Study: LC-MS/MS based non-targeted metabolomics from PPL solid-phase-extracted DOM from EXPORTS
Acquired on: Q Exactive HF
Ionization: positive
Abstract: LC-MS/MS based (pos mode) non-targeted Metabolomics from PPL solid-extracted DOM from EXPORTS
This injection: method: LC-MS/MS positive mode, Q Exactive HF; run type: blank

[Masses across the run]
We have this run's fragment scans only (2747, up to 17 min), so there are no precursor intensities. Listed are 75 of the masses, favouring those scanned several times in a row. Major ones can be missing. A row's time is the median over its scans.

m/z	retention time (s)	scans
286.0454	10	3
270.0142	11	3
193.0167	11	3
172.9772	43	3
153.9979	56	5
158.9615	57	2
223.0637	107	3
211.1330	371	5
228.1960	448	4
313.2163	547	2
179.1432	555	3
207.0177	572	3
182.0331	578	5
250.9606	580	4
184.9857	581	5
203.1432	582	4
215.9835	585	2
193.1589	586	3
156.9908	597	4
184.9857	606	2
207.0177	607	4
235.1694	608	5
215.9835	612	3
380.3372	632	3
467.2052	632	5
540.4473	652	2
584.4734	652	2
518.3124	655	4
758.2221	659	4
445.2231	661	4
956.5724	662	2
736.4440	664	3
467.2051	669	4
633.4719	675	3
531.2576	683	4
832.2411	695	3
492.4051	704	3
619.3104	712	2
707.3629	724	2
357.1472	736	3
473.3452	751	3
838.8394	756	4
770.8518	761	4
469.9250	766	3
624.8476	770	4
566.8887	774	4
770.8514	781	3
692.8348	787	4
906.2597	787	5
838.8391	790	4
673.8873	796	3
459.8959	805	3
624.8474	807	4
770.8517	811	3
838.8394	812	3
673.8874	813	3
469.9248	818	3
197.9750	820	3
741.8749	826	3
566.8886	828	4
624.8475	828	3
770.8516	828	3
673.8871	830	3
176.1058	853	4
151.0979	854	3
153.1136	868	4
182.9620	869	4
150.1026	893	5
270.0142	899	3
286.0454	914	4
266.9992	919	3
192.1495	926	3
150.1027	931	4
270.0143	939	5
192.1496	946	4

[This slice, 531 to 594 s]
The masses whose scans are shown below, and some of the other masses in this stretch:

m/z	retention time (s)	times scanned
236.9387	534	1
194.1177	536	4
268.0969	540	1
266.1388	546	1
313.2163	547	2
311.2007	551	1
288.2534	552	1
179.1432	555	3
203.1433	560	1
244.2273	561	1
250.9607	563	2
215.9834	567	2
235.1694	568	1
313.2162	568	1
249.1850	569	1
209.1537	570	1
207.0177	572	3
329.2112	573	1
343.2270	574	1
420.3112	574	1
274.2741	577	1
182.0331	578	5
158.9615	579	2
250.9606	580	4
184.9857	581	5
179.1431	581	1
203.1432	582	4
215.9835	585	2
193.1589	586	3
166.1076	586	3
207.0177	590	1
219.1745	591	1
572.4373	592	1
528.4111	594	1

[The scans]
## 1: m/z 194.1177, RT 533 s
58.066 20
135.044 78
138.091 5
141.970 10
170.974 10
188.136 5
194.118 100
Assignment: [M]+ of C11H16NO2; best candidate, uncertain: (4-carboxyphenyl)methyl-trimethylazanium, C[N+](C)(C)Cc1ccc(C(=O)O)cc1. (p = 0.56).
Candidates for C11H16NO2 [M]+, with the chance of each:
  (4-carboxyphenyl)methyl-trimethylazanium, C[N+](C)(C)Cc1ccc(C(=O)O)cc1 0.56
  (3-carboxyphenyl)methyl-trimethylazanium, C[N+](C)(C)Cc1cccc(C(=O)O)c1 0.06
  not listed 0.38
Peak formulas, by exact mass:
  194.118 C11H16NO2+ (precursor)
  138.091 C8H12NO+ loss of C3H4O
  135.044 C8H7O2+ loss of C3H9N
  58.066 C3H8N+

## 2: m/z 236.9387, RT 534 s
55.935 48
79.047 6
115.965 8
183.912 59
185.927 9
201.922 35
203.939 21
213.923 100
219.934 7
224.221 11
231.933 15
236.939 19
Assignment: Likely inorganic or metal-containing ion. (p = 0.80)

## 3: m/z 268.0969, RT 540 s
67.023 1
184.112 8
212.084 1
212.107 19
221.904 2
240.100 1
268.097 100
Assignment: Composition C16H14NO3+; not identified further. (p = 1.00).
Peak formulas, by exact mass:
  268.097 C16H14NO3+ (precursor)
  212.107 C14H14NO+ loss of C2O2
  184.112 C13H14N+ loss of C3O3

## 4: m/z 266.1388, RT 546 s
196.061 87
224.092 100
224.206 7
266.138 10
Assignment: Composition C14H20NO4+; not identified further. (p = 0.96).
Peak formulas, by exact mass:
  266.138 C14H20NO4+ (precursor)
  224.092 C11H14NO4+ loss of C3H6
  196.061 C9H10NO4+ loss of C5H10

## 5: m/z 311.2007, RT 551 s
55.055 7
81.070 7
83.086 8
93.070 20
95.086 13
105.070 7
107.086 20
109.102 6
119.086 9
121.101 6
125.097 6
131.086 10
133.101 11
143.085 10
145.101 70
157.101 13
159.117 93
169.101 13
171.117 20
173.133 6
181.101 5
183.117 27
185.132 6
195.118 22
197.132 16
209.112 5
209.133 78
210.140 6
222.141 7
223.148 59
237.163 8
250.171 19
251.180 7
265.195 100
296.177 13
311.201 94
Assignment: Composition C21H27O2+; not identified further. (p = 0.99).
Peak formulas, by exact mass:
  311.201 C21H27O2+ (precursor)
  296.177 C20H24O2+•
  265.195 C20H25+ loss of CH2O2
  251.180 C19H23+ loss of C2H4O2
  223.148 C17H19+ loss of C4H8O2
  209.133 C16H17+
  197.132 C15H17+
  195.118 C15H15+
  183.117 C14H15+
  173.133 C13H17+
  171.117 C13H15+
  169.101 C13H13+
  159.117 C12H15+
  157.101 C12H13+
  145.101 C11H13+
  143.085 C11H11+
  133.101 C10H13+
  131.086 C10H11+
  125.097 C8H13O+
  121.101 C9H13+
  119.086 C9H11+
  109.102 C8H13+
  107.086 C8H11+
  105.070 C8H9+
  95.086 C7H11+
  93.070 C7H9+
  83.086 C6H11+
  81.070 C6H9+
  55.055 C4H7+

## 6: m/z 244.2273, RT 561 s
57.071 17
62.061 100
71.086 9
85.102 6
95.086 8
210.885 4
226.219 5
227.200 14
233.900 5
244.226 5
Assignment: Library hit: N-lauroylethanolamine; C14H29NO2; [M+H]+; CCCCCCCCCCCC(=O)NCCO. Branching and double-bond position are not determined by this spectrum.
Peak formulas, by exact mass:
  244.226 C14H30NO2+ (precursor)
  227.200 C14H27O2+ loss of NH3
  95.086 C7H11+
  71.086 C5H11+
  62.061 C2H8NO+
  57.071 C4H9+

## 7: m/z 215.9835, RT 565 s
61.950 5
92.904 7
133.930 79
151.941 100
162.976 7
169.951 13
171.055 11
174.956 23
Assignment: Likely inorganic or metal-containing ion. (p = 0.80)

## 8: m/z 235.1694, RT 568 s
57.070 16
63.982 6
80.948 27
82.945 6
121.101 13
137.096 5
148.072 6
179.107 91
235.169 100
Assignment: Ion C15H23O2+, likely [M+H]+ of C15H22O2; structure open. (p = 0.98).
Candidates for C15H22O2 [M+H]+, with the chance of each:
  3,5-Ditert-butyl-4-hydroxybenzaldehyde, CC(C)(C)c1cc(C=O)cc(C(C)(C)C)c1O 0.15
  butan-2-yl 4-tert-butylbenzoate, CCC(C)OC(=O)c1ccc(C(C)(C)C)cc1 0.05
  not listed 0.80
Peak formulas, by exact mass:
  235.169 C15H23O2+ (precursor)
  179.107 C11H15O2+ loss of C4H8
  121.101 C9H13+
  57.070 C4H9+

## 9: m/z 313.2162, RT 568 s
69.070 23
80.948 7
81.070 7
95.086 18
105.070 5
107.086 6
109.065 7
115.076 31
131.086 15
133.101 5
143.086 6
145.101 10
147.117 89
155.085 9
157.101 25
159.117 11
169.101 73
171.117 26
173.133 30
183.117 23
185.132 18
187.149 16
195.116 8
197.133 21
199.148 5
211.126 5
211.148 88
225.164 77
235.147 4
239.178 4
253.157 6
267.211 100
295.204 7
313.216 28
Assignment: Composition C21H29O2+; not identified further. (p = 1.00).
Peak formulas, by exact mass:
  313.216 C21H29O2+ (precursor)
  225.164 C17H21+ loss of C4H8O2
  211.148 C16H19+
  197.133 C15H17+
  187.149 C14H19+
  183.117 C14H15+
  173.133 C13H17+
  171.117 C13H15+
  169.101 C13H13+
  159.117 C12H15+
  157.101 C12H13+
  155.085 C12H11+
  147.117 C11H15+
  145.101 C11H13+
  143.086 C11H11+
  133.101 C10H13+
  131.086 C10H11+
  115.076 C6H11O2+
  109.065 C7H9O+
  107.086 C8H11+
  105.070 C8H9+
  95.086 C7H11+
  81.070 C6H9+
  69.070 C5H9+

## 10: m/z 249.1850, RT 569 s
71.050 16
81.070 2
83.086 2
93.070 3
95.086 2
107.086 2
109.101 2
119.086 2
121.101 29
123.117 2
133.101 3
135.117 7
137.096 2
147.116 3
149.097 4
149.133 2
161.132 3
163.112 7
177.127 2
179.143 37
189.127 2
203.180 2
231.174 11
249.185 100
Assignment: Ion C16H25O2+, likely [M+H]+ of C16H24O2; structure open. (p = 0.93).
Peak formulas, by exact mass:
  249.185 C16H25O2+ (precursor)
  231.174 C16H23O+ loss of H2O
  203.180 C15H23+ loss of CH2O2
  189.127 C13H17O+ loss of C3H8O
  179.143 C12H19O+ loss of C4H6O
  177.127 C12H17O+ loss of C4H8O
  163.112 C11H15O+ loss of C5H10O
  161.132 C12H17+ loss of C4H8O2
  149.133 C11H17+
  149.097 C10H13O+
  147.116 C11H15+
  137.096 C9H13O+
  135.117 C10H15+
  133.101 C10H13+
  123.117 C9H15+
  121.101 C9H13+
  119.086 C9H11+
  109.101 C8H13+
  107.086 C8H11+
  95.086 C7H11+
  93.070 C7H9+
  83.086 C6H11+
  81.070 C6H9+
  71.050 C4H7O+

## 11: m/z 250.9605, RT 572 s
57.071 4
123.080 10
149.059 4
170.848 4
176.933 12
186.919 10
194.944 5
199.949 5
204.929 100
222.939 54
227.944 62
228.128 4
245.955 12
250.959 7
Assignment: Likely inorganic or metal-containing ion. (p = 0.80)

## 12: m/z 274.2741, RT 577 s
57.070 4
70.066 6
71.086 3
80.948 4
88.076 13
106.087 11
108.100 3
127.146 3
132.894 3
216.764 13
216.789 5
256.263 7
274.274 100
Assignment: Composition C16H36NO2+; not identified further. (p = 0.99).
Peak formulas, by exact mass:
  274.274 C16H36NO2+ (precursor)
  106.087 C4H12NO2+
  88.076 C4H10NO+
  71.086 C5H11+
  70.066 C4H8N+
  57.070 C4H9+

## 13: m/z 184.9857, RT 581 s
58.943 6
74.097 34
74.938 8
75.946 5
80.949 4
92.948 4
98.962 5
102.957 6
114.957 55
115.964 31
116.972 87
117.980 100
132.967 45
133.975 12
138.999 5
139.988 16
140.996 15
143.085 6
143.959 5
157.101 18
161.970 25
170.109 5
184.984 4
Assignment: Likely inorganic or metal-containing ion. (p = 0.80)

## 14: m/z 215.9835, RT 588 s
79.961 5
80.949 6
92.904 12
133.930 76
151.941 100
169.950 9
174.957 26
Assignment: Likely inorganic or metal-containing ion. (p = 0.80)

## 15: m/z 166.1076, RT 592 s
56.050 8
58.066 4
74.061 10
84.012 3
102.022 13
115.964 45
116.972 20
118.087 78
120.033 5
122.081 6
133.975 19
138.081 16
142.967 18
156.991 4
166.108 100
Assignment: Composition C6H16NO4+; not identified further.

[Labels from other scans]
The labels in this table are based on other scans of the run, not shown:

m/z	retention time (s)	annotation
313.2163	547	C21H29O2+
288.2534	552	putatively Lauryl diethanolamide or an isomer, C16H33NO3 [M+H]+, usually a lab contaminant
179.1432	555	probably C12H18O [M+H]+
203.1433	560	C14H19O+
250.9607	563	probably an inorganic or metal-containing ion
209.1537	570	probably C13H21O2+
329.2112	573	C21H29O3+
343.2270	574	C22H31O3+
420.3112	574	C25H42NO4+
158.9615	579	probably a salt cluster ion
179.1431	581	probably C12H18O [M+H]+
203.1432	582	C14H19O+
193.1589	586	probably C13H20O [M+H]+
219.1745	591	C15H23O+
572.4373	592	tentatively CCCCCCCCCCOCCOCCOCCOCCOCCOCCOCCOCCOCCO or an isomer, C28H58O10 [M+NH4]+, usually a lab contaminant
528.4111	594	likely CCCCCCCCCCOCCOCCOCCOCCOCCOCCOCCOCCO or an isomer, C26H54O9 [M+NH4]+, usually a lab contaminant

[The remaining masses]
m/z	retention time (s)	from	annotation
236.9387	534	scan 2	probably an inorganic or metal-containing ion
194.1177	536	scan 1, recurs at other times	tentatively (4-carboxyphenyl)methyl-trimethylazanium, C11H16NO2 [M]+, usually a lab contaminant (perhaps background, or a peak's tail)
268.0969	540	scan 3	C16H14NO3+
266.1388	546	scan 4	C14H20NO4+
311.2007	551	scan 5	C21H27O2+
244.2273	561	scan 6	putatively N-lauroylethanolamine or an isomer, C14H29NO2 [M+H]+
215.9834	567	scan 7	probably an inorganic or metal-containing ion
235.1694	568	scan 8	probably C15H22O2 [M+H]+
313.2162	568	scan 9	C21H29O2+
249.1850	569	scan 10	probably C16H24O2 [M+H]+
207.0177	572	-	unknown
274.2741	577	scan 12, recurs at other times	C16H36NO2+ (perhaps background, or a peak's tail)
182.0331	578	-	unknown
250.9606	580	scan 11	probably an inorganic or metal-containing ion
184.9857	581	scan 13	probably an inorganic or metal-containing ion
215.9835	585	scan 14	probably an inorganic or metal-containing ion
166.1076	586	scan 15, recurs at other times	probably C6H16NO4+ (perhaps background, or a peak's tail)
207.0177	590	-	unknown